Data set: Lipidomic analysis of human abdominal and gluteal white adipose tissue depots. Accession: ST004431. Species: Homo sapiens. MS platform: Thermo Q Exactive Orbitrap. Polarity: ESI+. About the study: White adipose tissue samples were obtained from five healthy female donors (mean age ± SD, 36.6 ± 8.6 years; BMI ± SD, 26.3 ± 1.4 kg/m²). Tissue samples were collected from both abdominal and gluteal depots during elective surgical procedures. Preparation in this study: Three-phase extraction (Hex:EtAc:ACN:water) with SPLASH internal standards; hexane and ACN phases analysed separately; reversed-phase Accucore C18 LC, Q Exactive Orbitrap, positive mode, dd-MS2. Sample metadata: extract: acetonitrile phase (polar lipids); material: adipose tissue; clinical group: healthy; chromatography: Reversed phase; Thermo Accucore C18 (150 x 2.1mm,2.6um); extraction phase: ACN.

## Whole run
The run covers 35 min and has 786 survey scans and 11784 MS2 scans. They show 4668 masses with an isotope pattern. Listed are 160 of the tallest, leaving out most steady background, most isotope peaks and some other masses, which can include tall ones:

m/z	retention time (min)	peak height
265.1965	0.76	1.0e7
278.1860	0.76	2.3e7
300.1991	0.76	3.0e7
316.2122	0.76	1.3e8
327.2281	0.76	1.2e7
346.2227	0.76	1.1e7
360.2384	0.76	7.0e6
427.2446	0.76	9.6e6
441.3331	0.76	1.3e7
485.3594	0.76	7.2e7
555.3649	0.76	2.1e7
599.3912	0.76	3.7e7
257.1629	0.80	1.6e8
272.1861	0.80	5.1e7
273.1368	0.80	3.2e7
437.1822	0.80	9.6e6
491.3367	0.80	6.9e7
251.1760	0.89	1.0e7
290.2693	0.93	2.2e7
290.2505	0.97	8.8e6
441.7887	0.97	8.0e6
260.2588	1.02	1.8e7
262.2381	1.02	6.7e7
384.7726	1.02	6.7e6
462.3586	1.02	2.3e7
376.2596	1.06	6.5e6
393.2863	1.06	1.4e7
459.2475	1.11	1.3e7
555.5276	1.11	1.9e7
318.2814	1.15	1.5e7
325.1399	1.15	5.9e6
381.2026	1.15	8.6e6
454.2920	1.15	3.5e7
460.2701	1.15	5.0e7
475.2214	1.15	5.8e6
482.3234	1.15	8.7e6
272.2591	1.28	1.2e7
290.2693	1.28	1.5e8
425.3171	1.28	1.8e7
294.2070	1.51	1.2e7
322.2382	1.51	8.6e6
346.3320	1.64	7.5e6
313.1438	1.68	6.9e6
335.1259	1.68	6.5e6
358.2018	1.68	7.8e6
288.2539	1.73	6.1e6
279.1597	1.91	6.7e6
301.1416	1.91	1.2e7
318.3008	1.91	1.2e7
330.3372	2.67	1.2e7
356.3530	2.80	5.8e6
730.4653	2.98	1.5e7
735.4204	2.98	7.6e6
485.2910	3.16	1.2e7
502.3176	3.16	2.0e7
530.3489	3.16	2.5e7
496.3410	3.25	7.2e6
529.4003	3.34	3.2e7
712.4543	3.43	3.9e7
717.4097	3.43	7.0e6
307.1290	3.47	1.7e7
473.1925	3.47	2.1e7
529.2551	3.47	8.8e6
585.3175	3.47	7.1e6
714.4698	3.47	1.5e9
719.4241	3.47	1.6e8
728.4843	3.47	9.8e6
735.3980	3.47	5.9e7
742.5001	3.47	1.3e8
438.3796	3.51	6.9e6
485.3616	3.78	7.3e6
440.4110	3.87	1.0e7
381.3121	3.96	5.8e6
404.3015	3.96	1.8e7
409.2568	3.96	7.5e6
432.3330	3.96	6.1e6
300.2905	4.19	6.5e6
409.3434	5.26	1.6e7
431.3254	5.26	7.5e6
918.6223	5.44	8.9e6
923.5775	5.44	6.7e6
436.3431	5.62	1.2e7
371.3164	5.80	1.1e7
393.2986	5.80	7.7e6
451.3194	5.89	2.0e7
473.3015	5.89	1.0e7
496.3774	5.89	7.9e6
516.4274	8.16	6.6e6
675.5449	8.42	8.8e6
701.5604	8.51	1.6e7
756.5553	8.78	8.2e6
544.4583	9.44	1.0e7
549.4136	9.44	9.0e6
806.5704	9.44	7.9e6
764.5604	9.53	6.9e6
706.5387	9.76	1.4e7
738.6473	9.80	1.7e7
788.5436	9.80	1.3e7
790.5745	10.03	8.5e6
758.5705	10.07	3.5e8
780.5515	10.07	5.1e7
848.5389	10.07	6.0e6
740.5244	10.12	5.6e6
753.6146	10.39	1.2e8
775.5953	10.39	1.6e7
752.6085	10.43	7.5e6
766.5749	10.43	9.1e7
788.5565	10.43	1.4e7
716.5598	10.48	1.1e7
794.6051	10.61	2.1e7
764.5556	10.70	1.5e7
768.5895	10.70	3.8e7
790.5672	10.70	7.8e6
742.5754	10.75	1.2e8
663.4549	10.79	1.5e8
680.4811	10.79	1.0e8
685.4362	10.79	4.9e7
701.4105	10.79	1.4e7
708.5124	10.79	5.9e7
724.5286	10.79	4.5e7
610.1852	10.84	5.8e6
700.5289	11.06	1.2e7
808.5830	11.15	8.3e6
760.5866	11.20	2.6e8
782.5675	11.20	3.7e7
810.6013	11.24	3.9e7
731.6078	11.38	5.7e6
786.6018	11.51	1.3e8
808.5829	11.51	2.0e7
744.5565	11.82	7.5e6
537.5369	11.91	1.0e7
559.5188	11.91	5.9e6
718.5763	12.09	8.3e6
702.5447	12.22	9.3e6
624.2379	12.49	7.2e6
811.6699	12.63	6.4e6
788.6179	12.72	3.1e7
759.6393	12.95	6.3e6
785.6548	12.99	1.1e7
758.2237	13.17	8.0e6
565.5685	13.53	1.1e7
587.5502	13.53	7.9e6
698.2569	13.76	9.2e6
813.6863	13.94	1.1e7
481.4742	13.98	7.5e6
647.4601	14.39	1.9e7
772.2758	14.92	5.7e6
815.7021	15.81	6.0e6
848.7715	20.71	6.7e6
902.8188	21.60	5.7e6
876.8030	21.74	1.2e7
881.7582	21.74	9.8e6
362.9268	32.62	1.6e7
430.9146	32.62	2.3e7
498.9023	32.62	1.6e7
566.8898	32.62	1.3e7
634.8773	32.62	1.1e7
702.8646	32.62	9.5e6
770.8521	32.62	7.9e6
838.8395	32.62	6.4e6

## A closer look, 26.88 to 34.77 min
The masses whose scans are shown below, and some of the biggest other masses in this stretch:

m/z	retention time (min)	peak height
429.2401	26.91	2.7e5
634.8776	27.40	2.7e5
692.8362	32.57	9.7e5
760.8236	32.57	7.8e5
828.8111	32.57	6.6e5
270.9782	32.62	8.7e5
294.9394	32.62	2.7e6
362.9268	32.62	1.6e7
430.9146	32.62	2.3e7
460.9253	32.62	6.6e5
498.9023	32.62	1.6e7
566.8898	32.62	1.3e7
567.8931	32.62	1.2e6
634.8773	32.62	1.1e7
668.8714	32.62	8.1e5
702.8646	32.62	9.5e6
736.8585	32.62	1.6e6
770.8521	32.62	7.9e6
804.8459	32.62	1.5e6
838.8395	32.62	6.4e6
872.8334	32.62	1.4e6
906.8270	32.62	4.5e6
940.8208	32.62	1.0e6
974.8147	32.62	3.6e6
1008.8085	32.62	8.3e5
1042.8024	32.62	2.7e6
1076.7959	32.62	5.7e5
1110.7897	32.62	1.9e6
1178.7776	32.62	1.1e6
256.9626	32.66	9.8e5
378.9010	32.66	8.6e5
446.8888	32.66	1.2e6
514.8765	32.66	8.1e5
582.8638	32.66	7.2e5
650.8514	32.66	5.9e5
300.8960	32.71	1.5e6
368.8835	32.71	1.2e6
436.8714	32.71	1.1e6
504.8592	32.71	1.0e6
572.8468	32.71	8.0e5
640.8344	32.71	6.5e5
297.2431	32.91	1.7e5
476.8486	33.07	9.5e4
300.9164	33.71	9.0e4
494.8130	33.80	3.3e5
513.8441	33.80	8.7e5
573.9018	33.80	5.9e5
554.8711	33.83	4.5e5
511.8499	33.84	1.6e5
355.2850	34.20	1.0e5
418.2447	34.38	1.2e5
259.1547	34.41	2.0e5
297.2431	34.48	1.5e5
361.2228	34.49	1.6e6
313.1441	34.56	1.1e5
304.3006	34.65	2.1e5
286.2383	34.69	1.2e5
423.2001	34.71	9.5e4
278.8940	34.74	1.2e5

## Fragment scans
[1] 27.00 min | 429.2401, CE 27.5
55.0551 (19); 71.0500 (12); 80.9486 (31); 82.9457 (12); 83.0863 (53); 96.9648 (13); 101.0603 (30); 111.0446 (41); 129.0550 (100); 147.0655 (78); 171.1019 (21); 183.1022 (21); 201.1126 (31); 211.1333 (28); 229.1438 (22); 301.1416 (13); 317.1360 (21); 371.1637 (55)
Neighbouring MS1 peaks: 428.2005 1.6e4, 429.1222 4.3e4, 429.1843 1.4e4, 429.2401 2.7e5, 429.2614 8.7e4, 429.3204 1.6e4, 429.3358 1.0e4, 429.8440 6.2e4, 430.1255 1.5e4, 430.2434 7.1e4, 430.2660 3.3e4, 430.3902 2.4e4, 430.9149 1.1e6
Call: Probably not a sample metabolite as such: magnesium adduct ion, MgC14H37N4O9+. Estimated probability 0.75.

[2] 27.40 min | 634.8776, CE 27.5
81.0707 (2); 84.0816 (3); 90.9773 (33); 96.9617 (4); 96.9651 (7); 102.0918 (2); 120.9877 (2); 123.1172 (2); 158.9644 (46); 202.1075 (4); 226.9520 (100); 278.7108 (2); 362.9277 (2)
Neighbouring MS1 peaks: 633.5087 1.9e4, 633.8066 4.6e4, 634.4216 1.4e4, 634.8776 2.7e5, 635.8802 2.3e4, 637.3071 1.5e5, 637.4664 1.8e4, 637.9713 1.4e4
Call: Reads as salt cluster ion. Estimated probability 0.80.

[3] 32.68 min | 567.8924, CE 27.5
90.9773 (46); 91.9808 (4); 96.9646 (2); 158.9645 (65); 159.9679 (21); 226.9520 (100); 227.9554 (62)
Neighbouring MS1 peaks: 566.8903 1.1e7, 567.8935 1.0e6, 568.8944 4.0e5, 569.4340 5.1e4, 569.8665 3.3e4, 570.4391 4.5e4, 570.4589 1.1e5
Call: Reads as inorganic or metal-containing ion. Estimated probability 0.80.

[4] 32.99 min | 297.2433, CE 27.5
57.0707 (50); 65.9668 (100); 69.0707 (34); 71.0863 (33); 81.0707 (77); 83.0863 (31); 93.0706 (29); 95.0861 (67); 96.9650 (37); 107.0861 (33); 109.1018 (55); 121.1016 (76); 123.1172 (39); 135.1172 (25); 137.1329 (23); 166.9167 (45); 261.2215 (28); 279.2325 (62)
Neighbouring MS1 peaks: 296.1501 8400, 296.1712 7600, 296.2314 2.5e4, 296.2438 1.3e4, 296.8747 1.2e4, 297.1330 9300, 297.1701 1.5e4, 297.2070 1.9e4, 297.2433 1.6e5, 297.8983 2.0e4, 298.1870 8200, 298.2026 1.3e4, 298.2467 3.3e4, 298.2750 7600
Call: The ion is C18H33O3+. Estimated probability 1.00.
Fragment ions:
57.0707 C4H9+
69.0707 C5H9+
71.0863 C5H11+
81.0707 C6H9+
83.0863 C6H11+
93.0706 C7H9+
95.0861 C7H11+
107.0861 C8H11+ loss of C10H22O3
109.1018 C8H13+ loss of C10H20O3
121.1016 C9H13+ loss of C9H20O3
123.1172 C9H15+ loss of C9H18O3
135.1172 C10H15+ loss of C8H18O3
137.1329 C10H17+ loss of C8H16O3
261.2215 C18H29O+ loss of 2 H2O
279.2325 C18H31O2+ loss of H2O

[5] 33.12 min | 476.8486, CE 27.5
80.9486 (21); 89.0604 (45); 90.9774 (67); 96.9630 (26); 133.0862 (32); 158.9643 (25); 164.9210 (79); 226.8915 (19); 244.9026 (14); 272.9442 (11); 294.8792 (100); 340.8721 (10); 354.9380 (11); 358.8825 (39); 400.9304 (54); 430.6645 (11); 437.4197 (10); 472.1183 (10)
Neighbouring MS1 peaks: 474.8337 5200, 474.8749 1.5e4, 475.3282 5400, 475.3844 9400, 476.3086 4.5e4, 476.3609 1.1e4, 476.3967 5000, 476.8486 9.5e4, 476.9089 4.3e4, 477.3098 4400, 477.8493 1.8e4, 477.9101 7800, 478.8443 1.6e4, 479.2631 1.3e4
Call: Reads as inorganic or metal-containing ion. Estimated probability 0.80.

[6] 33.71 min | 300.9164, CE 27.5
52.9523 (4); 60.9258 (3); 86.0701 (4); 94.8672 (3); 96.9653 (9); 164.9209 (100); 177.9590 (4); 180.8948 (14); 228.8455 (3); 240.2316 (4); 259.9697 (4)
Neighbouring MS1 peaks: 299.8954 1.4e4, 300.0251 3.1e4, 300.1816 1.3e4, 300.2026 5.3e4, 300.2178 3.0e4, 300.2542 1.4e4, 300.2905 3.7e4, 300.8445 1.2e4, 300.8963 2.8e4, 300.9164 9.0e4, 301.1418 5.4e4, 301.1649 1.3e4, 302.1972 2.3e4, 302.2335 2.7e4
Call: Reads as inorganic or metal-containing ion. Estimated probability 0.80. The spectrum may be mixed.

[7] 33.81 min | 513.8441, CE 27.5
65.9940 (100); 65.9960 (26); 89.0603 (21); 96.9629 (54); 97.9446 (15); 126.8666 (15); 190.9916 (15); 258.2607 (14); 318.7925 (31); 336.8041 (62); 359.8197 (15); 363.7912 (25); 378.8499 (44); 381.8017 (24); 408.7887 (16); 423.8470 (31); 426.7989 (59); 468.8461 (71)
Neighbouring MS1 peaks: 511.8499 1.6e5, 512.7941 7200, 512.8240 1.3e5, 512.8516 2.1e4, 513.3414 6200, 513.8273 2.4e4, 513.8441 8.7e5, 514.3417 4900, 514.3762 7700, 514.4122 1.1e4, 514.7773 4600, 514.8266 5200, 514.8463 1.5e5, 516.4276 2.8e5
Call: Reads as inorganic or metal-containing ion. Estimated probability 0.65.

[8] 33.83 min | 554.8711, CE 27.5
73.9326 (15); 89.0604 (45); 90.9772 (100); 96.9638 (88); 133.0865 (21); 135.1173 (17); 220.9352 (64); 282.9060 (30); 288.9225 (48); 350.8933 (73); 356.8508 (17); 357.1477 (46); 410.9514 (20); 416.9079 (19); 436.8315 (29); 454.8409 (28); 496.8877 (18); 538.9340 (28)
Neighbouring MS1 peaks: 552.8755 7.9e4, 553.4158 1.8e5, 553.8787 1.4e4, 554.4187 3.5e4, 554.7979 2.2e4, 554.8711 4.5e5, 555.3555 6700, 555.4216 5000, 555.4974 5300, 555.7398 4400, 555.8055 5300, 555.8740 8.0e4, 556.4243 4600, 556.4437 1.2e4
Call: Reads as inorganic or metal-containing ion. Estimated probability 0.80.

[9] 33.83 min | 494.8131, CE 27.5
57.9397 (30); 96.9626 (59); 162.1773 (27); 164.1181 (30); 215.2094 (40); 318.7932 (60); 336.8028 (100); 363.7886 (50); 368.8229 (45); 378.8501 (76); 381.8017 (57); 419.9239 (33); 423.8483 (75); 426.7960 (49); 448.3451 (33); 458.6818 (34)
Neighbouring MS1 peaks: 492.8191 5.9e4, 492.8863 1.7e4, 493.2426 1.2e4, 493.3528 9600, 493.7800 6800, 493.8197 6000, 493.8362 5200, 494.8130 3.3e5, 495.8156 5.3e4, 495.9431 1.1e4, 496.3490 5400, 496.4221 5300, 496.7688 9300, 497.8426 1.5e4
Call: Reads as inorganic or metal-containing ion. Estimated probability 0.65.

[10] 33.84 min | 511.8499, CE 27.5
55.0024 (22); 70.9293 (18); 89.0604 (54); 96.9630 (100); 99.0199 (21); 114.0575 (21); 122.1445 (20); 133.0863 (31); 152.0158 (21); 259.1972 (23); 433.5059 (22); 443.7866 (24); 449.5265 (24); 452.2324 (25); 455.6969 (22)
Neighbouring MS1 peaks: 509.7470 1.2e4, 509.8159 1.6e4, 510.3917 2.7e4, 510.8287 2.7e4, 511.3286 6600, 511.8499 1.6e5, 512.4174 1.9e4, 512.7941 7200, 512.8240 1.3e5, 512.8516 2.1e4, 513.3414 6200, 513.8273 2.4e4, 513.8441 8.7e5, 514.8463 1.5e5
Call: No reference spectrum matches. No confident formula. Precursor loses C5H8 to 443.7866. By mass alone: 133.0863 C6H13O3+, 89.0604 C4H9O2+.

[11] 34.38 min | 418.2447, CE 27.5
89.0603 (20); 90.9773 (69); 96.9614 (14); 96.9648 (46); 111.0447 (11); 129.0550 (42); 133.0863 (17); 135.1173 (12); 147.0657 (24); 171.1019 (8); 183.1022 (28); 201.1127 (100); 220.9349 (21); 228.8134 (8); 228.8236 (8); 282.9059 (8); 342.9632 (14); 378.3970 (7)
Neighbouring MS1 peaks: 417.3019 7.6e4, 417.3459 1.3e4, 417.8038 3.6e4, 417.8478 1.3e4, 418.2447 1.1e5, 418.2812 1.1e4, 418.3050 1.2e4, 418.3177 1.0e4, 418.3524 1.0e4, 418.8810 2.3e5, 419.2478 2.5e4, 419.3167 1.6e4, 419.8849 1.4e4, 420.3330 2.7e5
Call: The ion is C20H36NO8+. Estimated probability 0.99.
Fragment ions:
89.0603 C4H9O2+
111.0447 C6H7O2+
129.0550 C6H9O3+
133.0863 C6H13O3+
135.1173 C10H15+
147.0657 C6H11O4+
171.1019 C9H15O3+
183.1022 C10H15O3+
201.1127 C10H17O4+

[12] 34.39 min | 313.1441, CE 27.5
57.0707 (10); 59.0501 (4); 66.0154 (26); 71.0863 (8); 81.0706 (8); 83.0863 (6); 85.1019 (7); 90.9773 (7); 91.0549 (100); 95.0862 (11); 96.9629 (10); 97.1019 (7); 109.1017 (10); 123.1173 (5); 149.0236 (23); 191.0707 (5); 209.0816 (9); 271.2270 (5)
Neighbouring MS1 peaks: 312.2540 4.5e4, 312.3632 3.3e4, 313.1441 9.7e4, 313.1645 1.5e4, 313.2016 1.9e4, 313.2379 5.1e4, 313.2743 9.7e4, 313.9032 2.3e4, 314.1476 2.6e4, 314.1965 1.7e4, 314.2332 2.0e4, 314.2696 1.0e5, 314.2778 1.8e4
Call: Benzyl butyl phthalate, CCCCOC(=O)c1ccccc1C(=O)OCc1ccccc1 or a close isomer (C19H20O4, [M+H]+). Estimated probability 0.93. Class: Benzene and substituted derivatives.
Chance of each structure for C19H20O4 [M+H]+:
Benzyl butyl phthalate, CCCCOC(=O)c1ccccc1C(=O)OCc1ccccc1, p=48%
not listed, p=52%
Fragment ions:
57.0707 C4H9+
71.0863 C5H11+
81.0706 C6H9+
83.0863 C6H11+
85.1019 C6H13+
91.0549 C7H7+
95.0862 C7H11+
97.1019 C7H13+
109.1017 C8H13+
123.1173 C9H15+ loss of C10H6O4
149.0236 C8H5O3+ loss of C11H16O
191.0707 C11H11O3+ loss of C8H10O
209.0816 C11H13O4+ loss of C8H8

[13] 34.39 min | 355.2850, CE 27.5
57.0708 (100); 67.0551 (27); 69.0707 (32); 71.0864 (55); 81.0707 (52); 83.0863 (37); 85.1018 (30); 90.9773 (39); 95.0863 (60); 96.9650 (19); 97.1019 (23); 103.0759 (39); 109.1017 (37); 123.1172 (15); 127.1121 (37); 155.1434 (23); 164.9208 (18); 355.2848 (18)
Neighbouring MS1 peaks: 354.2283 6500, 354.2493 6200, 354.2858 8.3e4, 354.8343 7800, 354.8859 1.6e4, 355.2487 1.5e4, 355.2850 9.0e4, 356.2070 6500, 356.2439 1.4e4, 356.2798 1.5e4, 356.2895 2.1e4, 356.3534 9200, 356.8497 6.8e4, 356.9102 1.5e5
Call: The ion is C21H39O4+. Possibly formed in the source. Estimated probability 1.00.
Fragment ions:
57.0708 C4H9+
67.0551 C5H7+
69.0707 C5H9+
71.0864 C5H11+
81.0707 C6H9+
83.0863 C6H11+
85.1018 C6H13+
95.0863 C7H11+
97.1019 C7H13+
103.0759 C5H11O2+
109.1017 C8H13+
123.1172 C9H15+
127.1121 C8H15O+
155.1434 C10H19O+
355.2848 precursor

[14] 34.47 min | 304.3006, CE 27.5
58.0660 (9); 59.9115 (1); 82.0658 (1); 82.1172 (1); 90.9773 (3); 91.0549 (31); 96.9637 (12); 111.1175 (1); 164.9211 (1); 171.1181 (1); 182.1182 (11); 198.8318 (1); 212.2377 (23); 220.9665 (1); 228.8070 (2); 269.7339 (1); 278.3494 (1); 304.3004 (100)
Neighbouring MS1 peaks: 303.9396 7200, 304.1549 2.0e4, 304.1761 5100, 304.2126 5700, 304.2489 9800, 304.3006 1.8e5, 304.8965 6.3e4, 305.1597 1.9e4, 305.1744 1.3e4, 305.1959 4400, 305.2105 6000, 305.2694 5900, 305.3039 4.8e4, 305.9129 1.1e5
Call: Benzododecinium, CCCCCCCCCCCC[N+](C)(C)Cc1ccccc1 or a close isomer (C21H38N, [M]+). Estimated probability 0.97. Class: Benzene and substituted derivatives.
Fragment ions:
58.0660 C3H8N+
82.0658 C5H8N+
91.0549 C7H7+
111.1175 C8H15+ loss of C13H23N
212.2377 C14H30N+ loss of C7H8
304.3004 precursor

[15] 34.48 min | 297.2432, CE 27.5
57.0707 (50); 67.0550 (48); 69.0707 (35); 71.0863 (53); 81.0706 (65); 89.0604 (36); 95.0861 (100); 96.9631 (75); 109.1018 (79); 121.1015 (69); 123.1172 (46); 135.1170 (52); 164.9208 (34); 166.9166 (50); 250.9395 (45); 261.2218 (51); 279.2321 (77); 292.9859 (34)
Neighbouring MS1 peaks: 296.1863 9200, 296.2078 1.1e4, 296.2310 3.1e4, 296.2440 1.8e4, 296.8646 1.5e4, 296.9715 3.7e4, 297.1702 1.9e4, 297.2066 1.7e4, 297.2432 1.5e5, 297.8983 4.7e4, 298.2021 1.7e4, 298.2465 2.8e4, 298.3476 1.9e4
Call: The ion is C18H33O3+. Estimated probability 1.00.
Fragment ions:
57.0707 C4H9+
67.0550 C5H7+
69.0707 C5H9+
71.0863 C5H11+
81.0706 C6H9+
95.0861 C7H11+
109.1018 C8H13+ loss of C10H20O3
121.1015 C9H13+ loss of C9H20O3
123.1172 C9H15+ loss of C9H18O3
135.1170 C10H15+ loss of C8H18O3
261.2218 C18H29O+ loss of 2 H2O
279.2321 C18H31O2+ loss of H2O

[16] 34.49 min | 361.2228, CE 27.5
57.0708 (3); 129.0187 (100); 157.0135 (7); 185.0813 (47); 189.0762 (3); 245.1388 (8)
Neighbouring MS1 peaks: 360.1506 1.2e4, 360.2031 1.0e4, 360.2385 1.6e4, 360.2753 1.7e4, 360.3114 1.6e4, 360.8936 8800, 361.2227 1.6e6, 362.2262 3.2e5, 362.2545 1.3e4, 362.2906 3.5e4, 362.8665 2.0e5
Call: C18H32O7, seen as [M+H]+. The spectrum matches Tributyl citrate, C(C(=O)OCCCC)C(O)(CC(=O)OCCCC)C(=O)OCCCC (MSI level 2). No standard was run, so an isomer is possible.
Fragment ions:
57.0708 C4H9+ from *CCCC
129.0187 C5H5O4+
157.0135 C6H5O5+
185.0813 C9H13O4+ loss of C9H20O3

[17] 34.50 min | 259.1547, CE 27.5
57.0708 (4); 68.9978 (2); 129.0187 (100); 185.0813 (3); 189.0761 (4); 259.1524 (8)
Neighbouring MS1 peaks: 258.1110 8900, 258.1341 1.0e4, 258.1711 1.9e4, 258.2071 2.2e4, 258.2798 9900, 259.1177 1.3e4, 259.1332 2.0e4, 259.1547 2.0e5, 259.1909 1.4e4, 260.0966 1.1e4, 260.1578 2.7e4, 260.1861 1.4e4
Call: Likely formula C13H22O5 ([M+H]+, ion C13H23O5+). Estimated probability 0.97. Class: Keto acids and derivatives.
Chance of each structure for C13H22O5 [M+H]+:
bis(2-methylpropyl) 3-oxopentanedioate, CC(C)COC(=O)CC(=O)CC(=O)OCC(C)C, p=7%
dibutyl 3-oxopentanedioate, CCCCOC(=O)CC(=O)CC(=O)OCCCC, p=7%
dibutyl 2-acetylpropanedioate, CCCCOC(=O)C(C(C)=O)C(=O)OCCCC, p=6%
bis(2-methylpropyl) 2-acetylpropanedioate, CC(=O)C(C(=O)OCC(C)C)C(=O)OCC(C)C, p=5%
not listed, p=75%
Fragment ions:
129.0187 C5H5O4+ loss of C8H18O
259.1524 precursor

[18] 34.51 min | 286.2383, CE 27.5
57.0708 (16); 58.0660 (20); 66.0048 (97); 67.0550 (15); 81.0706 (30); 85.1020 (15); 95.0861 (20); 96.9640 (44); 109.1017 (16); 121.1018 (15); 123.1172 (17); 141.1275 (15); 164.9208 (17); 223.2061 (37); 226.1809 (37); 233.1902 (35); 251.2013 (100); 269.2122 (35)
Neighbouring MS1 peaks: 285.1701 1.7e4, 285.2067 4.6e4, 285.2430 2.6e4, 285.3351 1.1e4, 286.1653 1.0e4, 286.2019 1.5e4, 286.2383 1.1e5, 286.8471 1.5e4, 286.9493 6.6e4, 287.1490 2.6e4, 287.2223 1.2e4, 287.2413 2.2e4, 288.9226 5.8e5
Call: The ion is C16H32NO3+. Estimated probability 0.94.
Fragment ions:
57.0708 C4H9+
67.0550 C5H7+
81.0706 C6H9+
85.1020 C6H13+
95.0861 C7H11+ loss of C9H21NO3
109.1017 C8H13+ loss of C8H19NO3
121.1018 C9H13+
123.1172 C9H15+ loss of C7H17NO3
141.1275 C9H17O+ loss of C7H15NO2
223.2061 C15H27O+ loss of CH5NO2
226.1809 C13H24NO2+ loss of C3H8O
233.1902 C16H25O+ loss of 2 H2O + NH3
251.2013 C16H27O2+ loss of H2O + NH3
269.2122 C16H29O3+ loss of NH3

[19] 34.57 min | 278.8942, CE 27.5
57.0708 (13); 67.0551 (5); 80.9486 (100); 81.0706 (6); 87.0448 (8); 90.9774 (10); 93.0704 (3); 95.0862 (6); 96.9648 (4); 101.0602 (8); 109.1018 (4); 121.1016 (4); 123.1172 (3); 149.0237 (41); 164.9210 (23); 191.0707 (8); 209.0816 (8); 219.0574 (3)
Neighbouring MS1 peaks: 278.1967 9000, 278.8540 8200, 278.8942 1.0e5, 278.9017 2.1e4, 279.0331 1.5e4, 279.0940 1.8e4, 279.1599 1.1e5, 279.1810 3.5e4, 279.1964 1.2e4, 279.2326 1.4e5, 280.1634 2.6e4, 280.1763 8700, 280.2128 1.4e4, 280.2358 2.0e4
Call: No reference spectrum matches. No confident formula. The spectrum may be mixed.

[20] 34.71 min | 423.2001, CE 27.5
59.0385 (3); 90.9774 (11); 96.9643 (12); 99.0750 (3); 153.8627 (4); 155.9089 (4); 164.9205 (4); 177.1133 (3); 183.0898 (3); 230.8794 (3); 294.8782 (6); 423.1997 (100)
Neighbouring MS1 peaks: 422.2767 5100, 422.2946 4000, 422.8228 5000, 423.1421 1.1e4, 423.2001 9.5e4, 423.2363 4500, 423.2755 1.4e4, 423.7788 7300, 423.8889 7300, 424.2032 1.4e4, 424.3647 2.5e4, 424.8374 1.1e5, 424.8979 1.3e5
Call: The ion is C20H32NaO8+. This ion alone may not settle the call.

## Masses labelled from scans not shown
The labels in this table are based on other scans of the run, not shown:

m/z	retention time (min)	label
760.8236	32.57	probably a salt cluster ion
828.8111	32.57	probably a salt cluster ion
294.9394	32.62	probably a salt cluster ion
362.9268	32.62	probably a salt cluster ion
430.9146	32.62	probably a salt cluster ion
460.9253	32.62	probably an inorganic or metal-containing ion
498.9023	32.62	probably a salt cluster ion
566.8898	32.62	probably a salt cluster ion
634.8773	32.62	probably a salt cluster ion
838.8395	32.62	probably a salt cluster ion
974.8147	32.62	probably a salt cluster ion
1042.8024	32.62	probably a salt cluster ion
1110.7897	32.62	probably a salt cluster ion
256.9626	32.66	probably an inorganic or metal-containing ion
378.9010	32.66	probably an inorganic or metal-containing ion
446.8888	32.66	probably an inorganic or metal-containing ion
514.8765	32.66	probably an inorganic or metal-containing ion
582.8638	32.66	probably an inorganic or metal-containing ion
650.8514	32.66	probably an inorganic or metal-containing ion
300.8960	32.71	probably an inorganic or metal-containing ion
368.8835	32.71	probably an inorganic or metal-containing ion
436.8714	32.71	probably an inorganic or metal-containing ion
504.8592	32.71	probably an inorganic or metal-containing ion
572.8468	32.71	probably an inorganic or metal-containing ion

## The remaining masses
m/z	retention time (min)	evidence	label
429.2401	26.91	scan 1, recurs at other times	probably a magnesium adduct ion (perhaps background, or a peak's tail)
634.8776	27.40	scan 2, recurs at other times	probably a salt cluster ion (perhaps background, or a peak's tail)
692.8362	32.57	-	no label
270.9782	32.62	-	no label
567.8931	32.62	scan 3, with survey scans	probably an isotope peak of 566.8898
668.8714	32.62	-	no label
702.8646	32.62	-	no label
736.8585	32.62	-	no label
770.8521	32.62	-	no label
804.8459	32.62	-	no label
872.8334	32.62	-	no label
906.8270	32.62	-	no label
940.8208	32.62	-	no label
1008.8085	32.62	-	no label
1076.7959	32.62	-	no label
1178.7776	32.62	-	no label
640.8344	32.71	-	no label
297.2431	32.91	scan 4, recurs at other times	C18H33O3+ (perhaps background, or a peak's tail)
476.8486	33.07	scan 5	probably an inorganic or metal-containing ion
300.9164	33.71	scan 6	probably an inorganic or metal-containing ion
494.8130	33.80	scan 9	probably an inorganic or metal-containing ion
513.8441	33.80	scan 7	probably an inorganic or metal-containing ion
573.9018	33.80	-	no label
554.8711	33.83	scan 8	probably an inorganic or metal-containing ion
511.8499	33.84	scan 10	no label
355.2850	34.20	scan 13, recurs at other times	C21H39O4+ (perhaps background, or a peak's tail)
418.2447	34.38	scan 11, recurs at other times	C20H36NO8+ (perhaps background, or a peak's tail)
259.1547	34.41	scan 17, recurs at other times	probably C13H22O5 [M+H]+ (perhaps background, or a peak's tail)
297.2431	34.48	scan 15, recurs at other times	C18H33O3+ (perhaps background, or a peak's tail)
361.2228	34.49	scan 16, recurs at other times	putatively Tributyl citrate, C18H32O7 [M+H]+, usually a lab contaminant (perhaps background, or a peak's tail)
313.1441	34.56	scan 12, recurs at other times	Benzyl butyl phthalate or an isomer, C19H20O4 [M+H]+, usually a lab contaminant (perhaps background, or a peak's tail)
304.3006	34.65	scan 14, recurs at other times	Benzododecinium or an isomer, C21H38N [M]+, usually a lab contaminant (perhaps background, or a peak's tail)
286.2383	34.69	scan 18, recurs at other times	C16H32NO3+ (perhaps background, or a peak's tail)
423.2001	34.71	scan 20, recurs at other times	probably C20H32NaO8+ (perhaps background, or a peak's tail)
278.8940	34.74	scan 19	no label